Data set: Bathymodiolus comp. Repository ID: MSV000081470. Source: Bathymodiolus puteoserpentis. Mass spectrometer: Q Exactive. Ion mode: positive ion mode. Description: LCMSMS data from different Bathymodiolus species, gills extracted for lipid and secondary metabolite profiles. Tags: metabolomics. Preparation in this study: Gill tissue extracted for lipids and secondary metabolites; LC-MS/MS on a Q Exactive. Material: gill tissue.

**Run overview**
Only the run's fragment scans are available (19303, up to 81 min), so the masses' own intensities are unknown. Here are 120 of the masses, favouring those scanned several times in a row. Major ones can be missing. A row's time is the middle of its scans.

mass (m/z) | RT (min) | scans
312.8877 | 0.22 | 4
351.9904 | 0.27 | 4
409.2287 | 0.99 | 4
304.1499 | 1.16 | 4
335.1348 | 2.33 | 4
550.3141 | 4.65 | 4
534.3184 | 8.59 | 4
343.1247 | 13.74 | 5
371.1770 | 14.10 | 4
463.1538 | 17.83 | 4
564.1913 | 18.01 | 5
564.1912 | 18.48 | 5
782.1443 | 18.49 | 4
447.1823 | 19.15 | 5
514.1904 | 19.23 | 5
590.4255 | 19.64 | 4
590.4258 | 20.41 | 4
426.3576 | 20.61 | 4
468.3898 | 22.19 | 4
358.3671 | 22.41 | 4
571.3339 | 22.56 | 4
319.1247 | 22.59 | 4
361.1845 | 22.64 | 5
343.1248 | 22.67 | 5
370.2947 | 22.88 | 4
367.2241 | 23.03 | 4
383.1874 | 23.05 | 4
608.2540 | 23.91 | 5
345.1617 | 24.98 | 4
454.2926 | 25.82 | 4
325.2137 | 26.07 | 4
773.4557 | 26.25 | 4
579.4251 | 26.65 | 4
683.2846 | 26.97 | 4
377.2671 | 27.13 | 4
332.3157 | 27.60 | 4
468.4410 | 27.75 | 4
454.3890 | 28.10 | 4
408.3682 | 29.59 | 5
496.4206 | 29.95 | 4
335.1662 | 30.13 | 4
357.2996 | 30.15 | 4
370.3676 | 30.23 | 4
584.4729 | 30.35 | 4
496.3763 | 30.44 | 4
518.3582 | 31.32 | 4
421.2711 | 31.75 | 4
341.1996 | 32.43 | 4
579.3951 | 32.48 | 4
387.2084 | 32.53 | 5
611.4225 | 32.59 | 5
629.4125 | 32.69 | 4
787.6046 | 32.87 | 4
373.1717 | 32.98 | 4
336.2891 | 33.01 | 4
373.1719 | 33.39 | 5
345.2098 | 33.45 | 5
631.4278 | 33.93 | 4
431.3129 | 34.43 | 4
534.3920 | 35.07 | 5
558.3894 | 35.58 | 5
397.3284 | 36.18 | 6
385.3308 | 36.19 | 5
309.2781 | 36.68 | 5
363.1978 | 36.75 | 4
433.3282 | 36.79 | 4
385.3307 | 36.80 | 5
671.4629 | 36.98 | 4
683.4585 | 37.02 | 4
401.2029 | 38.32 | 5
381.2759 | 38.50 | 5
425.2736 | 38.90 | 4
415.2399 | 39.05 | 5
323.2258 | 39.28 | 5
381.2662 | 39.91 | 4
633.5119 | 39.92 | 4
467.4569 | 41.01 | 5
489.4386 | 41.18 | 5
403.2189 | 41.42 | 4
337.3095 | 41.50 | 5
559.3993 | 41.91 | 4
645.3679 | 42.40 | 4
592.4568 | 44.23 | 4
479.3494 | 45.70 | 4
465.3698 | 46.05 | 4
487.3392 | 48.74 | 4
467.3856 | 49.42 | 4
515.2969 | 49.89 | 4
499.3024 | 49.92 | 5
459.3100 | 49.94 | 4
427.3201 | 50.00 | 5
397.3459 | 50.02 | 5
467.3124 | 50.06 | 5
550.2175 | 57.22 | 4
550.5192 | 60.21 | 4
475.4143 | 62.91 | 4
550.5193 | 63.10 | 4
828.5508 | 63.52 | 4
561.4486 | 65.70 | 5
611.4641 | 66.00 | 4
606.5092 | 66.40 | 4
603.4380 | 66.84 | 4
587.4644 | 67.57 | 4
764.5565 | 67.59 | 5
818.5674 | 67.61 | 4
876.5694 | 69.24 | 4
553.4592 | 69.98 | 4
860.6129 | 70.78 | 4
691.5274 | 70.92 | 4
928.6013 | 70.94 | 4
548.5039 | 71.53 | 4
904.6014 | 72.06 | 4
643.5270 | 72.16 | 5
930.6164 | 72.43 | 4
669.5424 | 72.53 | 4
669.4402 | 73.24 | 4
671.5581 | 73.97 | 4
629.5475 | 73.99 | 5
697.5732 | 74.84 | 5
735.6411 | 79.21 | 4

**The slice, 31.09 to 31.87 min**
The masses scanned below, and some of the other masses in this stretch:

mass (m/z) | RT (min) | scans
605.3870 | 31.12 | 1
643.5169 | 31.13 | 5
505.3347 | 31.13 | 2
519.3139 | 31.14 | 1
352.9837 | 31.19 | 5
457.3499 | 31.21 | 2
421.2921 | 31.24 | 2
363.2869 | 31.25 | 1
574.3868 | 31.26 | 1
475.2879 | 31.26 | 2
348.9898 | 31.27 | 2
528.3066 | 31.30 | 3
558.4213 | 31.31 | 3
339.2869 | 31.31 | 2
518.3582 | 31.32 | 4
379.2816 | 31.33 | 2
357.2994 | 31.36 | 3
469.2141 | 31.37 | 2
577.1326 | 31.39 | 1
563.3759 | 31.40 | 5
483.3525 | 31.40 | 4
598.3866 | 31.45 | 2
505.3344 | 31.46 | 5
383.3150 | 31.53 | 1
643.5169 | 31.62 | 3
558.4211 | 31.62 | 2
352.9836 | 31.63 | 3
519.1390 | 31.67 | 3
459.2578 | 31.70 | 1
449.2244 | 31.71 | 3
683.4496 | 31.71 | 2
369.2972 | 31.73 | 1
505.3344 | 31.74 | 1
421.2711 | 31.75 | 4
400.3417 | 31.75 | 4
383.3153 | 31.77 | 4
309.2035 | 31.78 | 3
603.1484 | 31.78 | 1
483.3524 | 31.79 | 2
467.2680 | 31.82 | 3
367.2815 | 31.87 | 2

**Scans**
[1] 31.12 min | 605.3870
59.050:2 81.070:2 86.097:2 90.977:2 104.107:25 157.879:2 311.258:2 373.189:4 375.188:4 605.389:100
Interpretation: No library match. Formula: undetermined. Low-mass fragments fit 104.107 C5H14NO+, 86.097 C5H12N+, 81.070 C6H9+, 59.050 C3H7O+.

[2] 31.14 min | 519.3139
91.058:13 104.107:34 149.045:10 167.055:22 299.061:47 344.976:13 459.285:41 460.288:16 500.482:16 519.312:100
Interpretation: Reads as siloxane background ion. This scan alone may not settle the call.

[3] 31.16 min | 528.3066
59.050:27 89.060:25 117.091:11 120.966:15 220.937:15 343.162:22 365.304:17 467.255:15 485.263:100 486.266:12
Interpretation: The ion is C25H48NNaO7P+.

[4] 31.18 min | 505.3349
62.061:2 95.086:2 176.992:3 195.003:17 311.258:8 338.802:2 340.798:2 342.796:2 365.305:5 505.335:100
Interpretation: Best ion formula, uncertain: C24H50NaO9+. Another ion of the same compound would help confirm this.

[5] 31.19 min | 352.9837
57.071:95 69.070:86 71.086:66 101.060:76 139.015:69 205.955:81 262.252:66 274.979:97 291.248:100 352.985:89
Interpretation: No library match. Formula: undetermined. Low-mass fragments fit 101.060 C5H9O2+, 71.086 C5H11+, 69.070 C5H9+.

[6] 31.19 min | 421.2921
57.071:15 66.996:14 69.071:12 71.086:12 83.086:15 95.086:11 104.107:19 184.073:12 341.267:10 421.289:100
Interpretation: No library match. Formula: undetermined. Low-mass fragments fit 104.107 C5H14NO+, 95.086 C7H11+, 83.086 C6H11+, 71.086 C5H11+, 69.071 C5H9+.

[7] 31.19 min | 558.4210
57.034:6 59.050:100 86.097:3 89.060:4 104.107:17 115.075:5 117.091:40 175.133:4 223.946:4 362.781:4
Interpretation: [M+NH4]+ of C27H56O10; best candidate, uncertain: PPG (9), CC(O)COC(C)COC(C)COC(C)COC(C)COC(C)COC(C)COC(C)COC(C)CO. Likely class: Organooxygen compounds.
Assigned peaks: 57.034 = C3H5O+ | 59.050 = C3H7O+ | 89.060 = C4H9O2+ | 115.075 = C6H11O2+ | 117.091 = C6H13O2+ | 175.133 = C9H19O3+
Ranked candidates for C27H56O10 [M+NH4]+: PPG (9), CC(O)COC(C)COC(C)COC(C)COC(C)COC(C)COC(C)COC(C)COC(C)CO, p=0.57 | other, p=0.43

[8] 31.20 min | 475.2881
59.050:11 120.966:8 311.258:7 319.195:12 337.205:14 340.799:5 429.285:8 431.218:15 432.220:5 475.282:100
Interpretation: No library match. Formula: undetermined. Mass differences fit CH2O2 to 429.285. Low-mass fragments fit 59.050 C3H7O+.

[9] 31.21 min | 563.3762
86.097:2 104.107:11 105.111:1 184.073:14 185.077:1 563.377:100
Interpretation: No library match. Formula: undetermined. Low-mass fragments fit 104.107 C5H14NO+, 86.097 C5H12N+.

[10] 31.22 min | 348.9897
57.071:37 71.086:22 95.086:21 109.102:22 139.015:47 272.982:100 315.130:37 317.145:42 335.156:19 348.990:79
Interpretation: [M+Na]+ of C9H18Cl3O4P; probably Tris(1-chloro-2-propyl)phosphate, CC(CCl)OP(=O)(OC(C)CCl)OC(C)CCl or a near isomer. Likely class: Organic phosphoric acids and derivatives.
Assigned peaks: 57.071 = C4H9+ | 71.086 = C5H11+ | 95.086 = C7H11+ | 109.102 = C8H13+ | 348.990 = C9H18Cl3NaO4P+ (precursor)
Ranked candidates for C9H18Cl3O4P [M+Na]+: Tris(1-chloro-2-propyl)phosphate, CC(CCl)OP(=O)(OC(C)CCl)OC(C)CCl, p=0.15 | Tris(3-chloropropyl) phosphate, O=P(OCCCCl)(OCCCCl)OCCCCl, p=0.04 | other, p=0.81

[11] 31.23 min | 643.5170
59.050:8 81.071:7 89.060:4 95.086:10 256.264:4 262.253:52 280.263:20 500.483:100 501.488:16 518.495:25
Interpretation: Tentatively CCCCCCCCCC=CCCC=CC(O)C(COP(=O)(O)CCN)NC(=O)CCCCCCCCCCCCCCC or a related isomer (C36H71N2O5P, [M+H]+). Likely class: Sphingolipids.
Assigned peaks: 59.050 = C3H7O+ | 81.071 = C6H9+ | 95.086 = C7H11+ | 262.253 = C18H32N+ | 500.483 = C34H62NO+ | 518.495 = C34H64NO2+
Ranked candidates for C36H71N2O5P [M+H]+: CCCCCCCCCC=CCCC=CC(O)C(COP(=O)(O)CCN)NC(=O)CCCCCCCCCCCCCCC, p=0.38 | other, p=0.62

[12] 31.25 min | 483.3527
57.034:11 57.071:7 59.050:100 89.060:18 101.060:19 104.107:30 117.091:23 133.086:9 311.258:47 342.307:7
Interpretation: [M+H]+ of C24H50O9; probably PPG (8), CC(O)COC(C)COC(C)COC(C)COC(C)COC(C)COC(C)COC(C)CO or a near isomer. Likely class: Organooxygen compounds.
Assigned peaks: 57.034 = C3H5O+ | 57.071 = C4H9+ | 59.050 = C3H7O+ | 89.060 = C4H9O2+ | 101.060 = C5H9O2+ | 117.091 = C6H13O2+ | 133.086 = C6H13O3+
Ranked candidates for C24H50O9 [M+H]+: PPG (8), CC(O)COC(C)COC(C)COC(C)COC(C)COC(C)COC(C)COC(C)CO, p=0.21 | CC(O)COC(C)COC(C)COC(C)COCC(C)OCC(C)OCC(C)OCC(C)O, p=0.13 | other, p=0.66

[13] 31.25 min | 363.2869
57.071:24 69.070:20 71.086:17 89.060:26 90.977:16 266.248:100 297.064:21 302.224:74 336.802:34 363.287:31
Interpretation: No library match. Formula: undetermined. Low-mass fragments fit 89.060 C4H9O2+, 71.086 C5H11+, 69.070 C5H9+.

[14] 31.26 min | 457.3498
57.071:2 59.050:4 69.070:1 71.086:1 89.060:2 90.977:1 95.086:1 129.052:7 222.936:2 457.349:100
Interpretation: Best ion formula, uncertain: C24H50NaO6+. Another ion of the same compound would help confirm this.
Assigned peaks: 57.071 = C4H9+ | 59.050 = C3H7O+ | 69.070 = C5H9+ | 71.086 = C5H11+ | 95.086 = C7H11+ | 129.052 = C4H10NaO3+ | 457.349 = C24H50NaO6+ (precursor)

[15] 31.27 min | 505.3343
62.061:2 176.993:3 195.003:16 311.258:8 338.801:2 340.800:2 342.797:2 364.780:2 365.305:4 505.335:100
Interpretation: Best ion formula, uncertain: C24H50NaO9+. Another ion of the same compound would help confirm this.

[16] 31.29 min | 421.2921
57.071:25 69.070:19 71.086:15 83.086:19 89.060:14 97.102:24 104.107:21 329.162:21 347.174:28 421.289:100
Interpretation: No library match. Formula: undetermined. Low-mass fragments fit 104.107 C5H14NO+, 97.102 C7H13+, 89.060 C4H9O2+, 83.086 C6H11+, 71.086 C5H11+, 69.070 C5H9+.

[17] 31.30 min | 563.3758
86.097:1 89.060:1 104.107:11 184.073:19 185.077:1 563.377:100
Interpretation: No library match. Formula: undetermined. Low-mass fragments fit 104.107 C5H14NO+, 86.097 C5H12N+.

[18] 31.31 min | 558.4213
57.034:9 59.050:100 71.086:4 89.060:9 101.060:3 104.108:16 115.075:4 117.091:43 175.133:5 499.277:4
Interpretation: [M+NH4]+ of C27H56O10; best candidate, uncertain: PPG (9), CC(O)COC(C)COC(C)COC(C)COC(C)COC(C)COC(C)COC(C)COC(C)CO. Likely class: Organooxygen compounds.
Assigned peaks: 57.034 = C3H5O+ | 59.050 = C3H7O+ | 71.086 = C5H11+ | 89.060 = C4H9O2+ | 115.075 = C6H11O2+ | 117.091 = C6H13O2+ | 175.133 = C9H19O3+
Ranked candidates for C27H56O10 [M+NH4]+: PPG (9), CC(O)COC(C)COC(C)COC(C)COC(C)COC(C)COC(C)COC(C)COC(C)CO, p=0.57 | other, p=0.43

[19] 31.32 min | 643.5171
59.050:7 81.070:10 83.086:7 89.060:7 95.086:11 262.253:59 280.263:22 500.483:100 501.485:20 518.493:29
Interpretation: Tentatively CCCCCCCCCC=CCCC=CC(O)C(COP(=O)(O)CCN)NC(=O)CCCCCCCCCCCCCCC or a related isomer (C36H71N2O5P, [M+H]+).

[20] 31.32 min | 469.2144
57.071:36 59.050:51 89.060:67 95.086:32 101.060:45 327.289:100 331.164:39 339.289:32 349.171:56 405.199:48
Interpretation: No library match. Formula: undetermined. Mass differences fit CH2O2 + H2O to 405.199. Low-mass fragments fit 101.060 C5H9O2+, 95.086 C7H11+, 89.060 C4H9O2+, 59.050 C3H7O+, 57.071 C4H9+.

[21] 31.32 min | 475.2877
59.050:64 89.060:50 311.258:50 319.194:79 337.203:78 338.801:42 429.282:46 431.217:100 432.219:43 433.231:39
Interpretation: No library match. Formula: undetermined. Low-mass fragments fit 89.060 C4H9O2+, 59.050 C3H7O+.

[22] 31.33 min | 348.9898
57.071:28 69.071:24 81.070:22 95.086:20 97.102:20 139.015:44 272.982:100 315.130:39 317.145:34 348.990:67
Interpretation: [M+Na]+ of C9H18Cl3O4P; probably Tris(1-chloro-2-propyl)phosphate, CC(CCl)OP(=O)(OC(C)CCl)OC(C)CCl or a near isomer. Likely class: Organic phosphoric acids and derivatives.
Assigned peaks: 57.071 = C4H9+ | 69.071 = C5H9+ | 81.070 = C6H9+ | 95.086 = C7H11+ | 97.102 = C7H13+ | 272.982 = C6H13Cl2NaO4P+ (loss of C3H5Cl) | 348.990 = C9H18Cl3NaO4P+ (precursor)
Ranked candidates for C9H18Cl3O4P [M+Na]+: Tris(1-chloro-2-propyl)phosphate, CC(CCl)OP(=O)(OC(C)CCl)OC(C)CCl, p=0.15 | Tris(3-chloropropyl) phosphate, O=P(OCCCCl)(OCCCCl)OCCCCl, p=0.04 | other, p=0.81

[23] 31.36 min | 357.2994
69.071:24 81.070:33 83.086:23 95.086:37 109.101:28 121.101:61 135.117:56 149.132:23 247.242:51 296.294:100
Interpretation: The ion is C21H41O4+. Likely class: Glycerolipids.
Assigned peaks: 69.071 = C5H9+ | 81.070 = C6H9+ | 83.086 = C6H11+ | 95.086 = C7H11+ | 109.101 = C8H13+ | 121.101 = C9H13+ | 135.117 = C10H15+ | 149.132 = C11H17+ | 247.242 = C18H31+

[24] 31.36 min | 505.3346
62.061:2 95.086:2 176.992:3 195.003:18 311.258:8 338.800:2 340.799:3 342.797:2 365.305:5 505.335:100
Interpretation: The ion is C24H50NaO9+. Another ion of the same compound would help confirm this.

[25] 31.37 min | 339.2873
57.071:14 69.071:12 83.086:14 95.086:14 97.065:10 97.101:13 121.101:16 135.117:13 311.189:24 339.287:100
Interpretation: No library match. Formula: undetermined. Low-mass fragments fit 135.117 C10H15+, 121.101 C9H13+, 97.101 C7H13+, 97.065 C6H9O+, 95.086 C7H11+, 83.086 C6H11+, 69.071 C5H9+.

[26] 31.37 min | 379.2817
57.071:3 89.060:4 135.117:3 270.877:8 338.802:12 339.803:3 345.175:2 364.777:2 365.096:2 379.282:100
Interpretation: Best ion formula, uncertain: C21H40NaO4+. This scan alone may not settle the call.

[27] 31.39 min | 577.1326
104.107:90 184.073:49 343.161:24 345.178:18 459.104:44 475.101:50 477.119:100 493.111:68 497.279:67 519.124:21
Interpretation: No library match. Formula: undetermined. Low-mass fragments fit 104.107 C5H14NO+.

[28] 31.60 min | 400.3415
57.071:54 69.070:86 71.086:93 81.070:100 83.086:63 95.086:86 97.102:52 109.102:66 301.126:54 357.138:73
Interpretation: Ion C23H46NO4+, likely [M+NH4]+ of C23H42O4; structure open. Likely class: Glycerolipids.
Assigned peaks: 57.071 = C4H9+ | 69.070 = C5H9+ | 71.086 = C5H11+ | 81.070 = C6H9+ | 83.086 = C6H11+ | 95.086 = C7H11+ | 97.102 = C7H13+ | 109.102 = C8H13+

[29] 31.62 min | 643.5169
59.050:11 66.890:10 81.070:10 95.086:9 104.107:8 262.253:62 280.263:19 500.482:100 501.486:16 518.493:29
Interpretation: Tentatively CCCCCCCCCC=CCCC=CC(O)C(COP(=O)(O)CCN)NC(=O)CCCCCCCCCCCCCCC or a related isomer (C36H71N2O5P, [M+H]+). Likely class: Sphingolipids.
Assigned peaks: 59.050 = C3H7O+ | 81.070 = C6H9+ | 95.086 = C7H11+ | 104.107 = C5H14NO+ | 262.253 = C18H32N+ | 280.263 = C18H34NO+ | 500.482 = C34H62NO+ | 518.493 = C34H64NO2+
Ranked candidates for C36H71N2O5P [M+H]+: CCCCCCCCCC=CCCC=CC(O)C(COP(=O)(O)CCN)NC(=O)CCCCCCCCCCCCCCC, p=0.37 | other, p=0.63

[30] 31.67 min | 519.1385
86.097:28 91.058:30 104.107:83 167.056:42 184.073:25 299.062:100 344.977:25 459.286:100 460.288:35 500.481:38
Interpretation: Reads as metal adduct ion.

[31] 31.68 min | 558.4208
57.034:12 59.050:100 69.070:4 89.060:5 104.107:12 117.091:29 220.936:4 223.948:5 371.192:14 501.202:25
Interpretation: [M+NH4]+ of C27H56O10; best candidate, uncertain: PPG (9), CC(O)COC(C)COC(C)COC(C)COC(C)COC(C)COC(C)COC(C)COC(C)CO. Likely class: Organooxygen compounds.
Assigned peaks: 57.034 = C3H5O+ | 59.050 = C3H7O+ | 89.060 = C4H9O2+ | 117.091 = C6H13O2+
Ranked candidates for C27H56O10 [M+NH4]+: PPG (9), CC(O)COC(C)COC(C)COC(C)COC(C)COC(C)COC(C)COC(C)COC(C)CO, p=0.55 | other, p=0.45

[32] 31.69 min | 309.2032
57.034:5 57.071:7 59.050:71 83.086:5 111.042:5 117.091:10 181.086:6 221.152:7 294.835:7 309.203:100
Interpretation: Ion C16H30NaO4+, likely [M+Na]+ of C16H30O4; structure open.
Assigned peaks: 57.034 = C3H5O+ | 57.071 = C4H9+ | 59.050 = C3H7O+ | 83.086 = C6H11+ | 111.042 = C4H8NaO2+ | 117.091 = C6H13O2+ | 221.152 = C12H22NaO2+ (loss of C4H8O2) | 309.203 = C16H30NaO4+ (precursor)
Ranked candidates for C16H30O4 [M+Na]+: 3-butanoyloxydodecanoic acid, CCCCCCCCCC(CC(=O)O)OC(=O)CCC, p=0.16 | CCCCCCCCCCC(OC(=O)CCC)C(=O)O (in silico), p=0.03 | other, p=0.81

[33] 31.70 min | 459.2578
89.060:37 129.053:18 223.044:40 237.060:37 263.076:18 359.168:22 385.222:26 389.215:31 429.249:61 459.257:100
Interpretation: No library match. Formula: undetermined. Mass differences fit CH2O to 429.249. Low-mass fragments fit 89.060 C4H9O2+.

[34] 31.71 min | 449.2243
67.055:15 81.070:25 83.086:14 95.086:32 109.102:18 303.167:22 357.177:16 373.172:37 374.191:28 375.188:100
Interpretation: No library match. Ranked ion formulas (unconfirmed): C18H33N4O9+ 0.13. Mass differences fit C6H10O4 to 303.167. Low-mass fragments fit 109.102 C8H13+, 95.086 C7H11+, 83.086 C6H11+, 81.070 C6H9+, 67.055 C5H7+.

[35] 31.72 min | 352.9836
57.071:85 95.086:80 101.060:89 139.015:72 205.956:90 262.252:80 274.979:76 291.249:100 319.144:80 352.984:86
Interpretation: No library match. Formula: undetermined. Low-mass fragments fit 101.060 C5H9O2+, 95.086 C7H11+.

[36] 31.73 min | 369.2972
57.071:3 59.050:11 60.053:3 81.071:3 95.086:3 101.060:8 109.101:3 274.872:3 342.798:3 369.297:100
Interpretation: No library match. Formula: undetermined. Low-mass fragments fit 109.101 C8H13+, 101.060 C5H9O2+, 95.086 C7H11+, 81.071 C6H9+, 59.050 C3H7O+.

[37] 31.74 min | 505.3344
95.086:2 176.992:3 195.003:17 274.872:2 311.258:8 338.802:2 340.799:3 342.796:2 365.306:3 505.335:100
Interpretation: The ion is C24H50NaO9+. Another ion of the same compound would help confirm this.

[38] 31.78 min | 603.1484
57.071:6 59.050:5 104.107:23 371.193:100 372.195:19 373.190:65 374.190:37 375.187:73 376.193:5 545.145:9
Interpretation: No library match. Formula: undetermined. Low-mass fragments fit 104.107 C5H14NO+, 59.050 C3H7O+.

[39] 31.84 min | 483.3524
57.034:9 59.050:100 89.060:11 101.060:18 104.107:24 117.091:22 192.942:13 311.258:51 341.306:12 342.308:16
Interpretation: [M+H]+ of C24H50O9; probably PPG (8), CC(O)COC(C)COC(C)COC(C)COC(C)COC(C)COC(C)COC(C)CO or a near isomer. Likely class: Organooxygen compounds.
Assigned peaks: 57.034 = C3H5O+ | 59.050 = C3H7O+ | 89.060 = C4H9O2+ | 101.060 = C5H9O2+ | 117.091 = C6H13O2+ | 341.306 = C21H41O3+
Ranked candidates for C24H50O9 [M+H]+: PPG (8), CC(O)COC(C)COC(C)COC(C)COC(C)COC(C)COC(C)COC(C)CO, p=0.21 | CC(O)COC(C)COC(C)COC(C)COCC(C)OCC(C)OCC(C)OCC(C)O, p=0.13 | other, p=0.66

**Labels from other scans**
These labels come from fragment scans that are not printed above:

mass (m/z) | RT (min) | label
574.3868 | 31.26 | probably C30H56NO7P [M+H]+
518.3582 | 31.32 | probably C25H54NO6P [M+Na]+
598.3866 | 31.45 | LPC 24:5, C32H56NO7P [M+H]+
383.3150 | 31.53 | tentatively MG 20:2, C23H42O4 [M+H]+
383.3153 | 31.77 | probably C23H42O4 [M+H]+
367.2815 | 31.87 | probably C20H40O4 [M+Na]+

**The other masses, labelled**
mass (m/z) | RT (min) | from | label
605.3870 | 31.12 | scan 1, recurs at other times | no label (perhaps background, or a peak's tail)
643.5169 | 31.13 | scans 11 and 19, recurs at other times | tentatively CCCCCCCCCC=CCCC=CC(O)C(COP(=O)(O)CCN)NC(=O)CCCCCCCCCCCCCCC or an isomer, C36H71N2O5P [M+H]+ (perhaps background, or a peak's tail)
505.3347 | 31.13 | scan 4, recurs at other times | tentatively C24H50NaO9+ (perhaps background, or a peak's tail)
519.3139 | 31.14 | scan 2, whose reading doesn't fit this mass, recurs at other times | no label (perhaps background, or a peak's tail)
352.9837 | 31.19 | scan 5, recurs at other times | no label (perhaps background, or a peak's tail)
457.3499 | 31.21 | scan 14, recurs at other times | tentatively C24H50NaO6+ (perhaps background, or a peak's tail)
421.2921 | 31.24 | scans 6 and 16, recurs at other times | no label (perhaps background, or a peak's tail)
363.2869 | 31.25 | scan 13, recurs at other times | no label (perhaps background, or a peak's tail)
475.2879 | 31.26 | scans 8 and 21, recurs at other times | no label (perhaps background, or a peak's tail)
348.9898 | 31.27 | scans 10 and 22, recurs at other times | likely Tris(1-chloro-2-propyl)phosphate or an isomer, C9H18Cl3O4P [M+Na]+, usually a lab contaminant (perhaps background, or a peak's tail)
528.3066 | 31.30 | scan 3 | probably C25H48NNaO7P+
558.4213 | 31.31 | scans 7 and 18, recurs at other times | tentatively PPG (9), C27H56O10 [M+NH4]+, usually a lab contaminant (perhaps background, or a peak's tail)
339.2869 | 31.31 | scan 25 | no label
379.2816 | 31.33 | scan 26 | tentatively C21H40NaO4+
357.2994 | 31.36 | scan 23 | C21H41O4+
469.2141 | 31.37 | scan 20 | no label
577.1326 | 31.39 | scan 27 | no label
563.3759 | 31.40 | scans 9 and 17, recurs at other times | no label (perhaps background, or a peak's tail)
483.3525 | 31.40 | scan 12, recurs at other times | likely PPG (8) or an isomer, C24H50O9 [M+H]+, usually a lab contaminant (perhaps background, or a peak's tail)
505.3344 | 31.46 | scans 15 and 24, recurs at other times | tentatively C24H50NaO9+ (perhaps background, or a peak's tail)
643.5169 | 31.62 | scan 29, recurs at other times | tentatively CCCCCCCCCC=CCCC=CC(O)C(COP(=O)(O)CCN)NC(=O)CCCCCCCCCCCCCCC or an isomer, C36H71N2O5P [M+H]+ (perhaps background, or a peak's tail)
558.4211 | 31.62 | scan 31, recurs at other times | tentatively PPG (9), C27H56O10 [M+NH4]+, usually a lab contaminant (perhaps background, or a peak's tail)
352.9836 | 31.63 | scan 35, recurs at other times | no label (perhaps background, or a peak's tail)
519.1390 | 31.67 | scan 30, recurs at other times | probably a metal adduct ion (perhaps background, or a peak's tail)
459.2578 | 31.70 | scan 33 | no label
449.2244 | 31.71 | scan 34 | no label
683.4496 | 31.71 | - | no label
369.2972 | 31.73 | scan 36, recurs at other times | no label (perhaps background, or a peak's tail)
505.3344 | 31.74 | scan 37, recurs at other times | probably C24H50NaO9+ (perhaps background, or a peak's tail)
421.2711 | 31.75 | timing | probably [M+K]+ of the molecule that gives 383.3153 (C23H42O4)
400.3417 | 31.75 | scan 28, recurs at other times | probably C23H42O4 [M+NH4]+ (perhaps background, or a peak's tail)
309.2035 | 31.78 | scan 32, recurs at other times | probably C16H30O4 [M+Na]+ (perhaps background, or a peak's tail)
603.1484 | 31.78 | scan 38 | no label
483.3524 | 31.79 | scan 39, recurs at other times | likely PPG (8) or an isomer, C24H50O9 [M+H]+, usually a lab contaminant (perhaps background, or a peak's tail)
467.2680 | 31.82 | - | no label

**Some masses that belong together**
- At 31.77 min, 2 masses probably come from one molecule, C23H42O4: 383.3153 [M+H]+ and 421.2711 [M+K]+.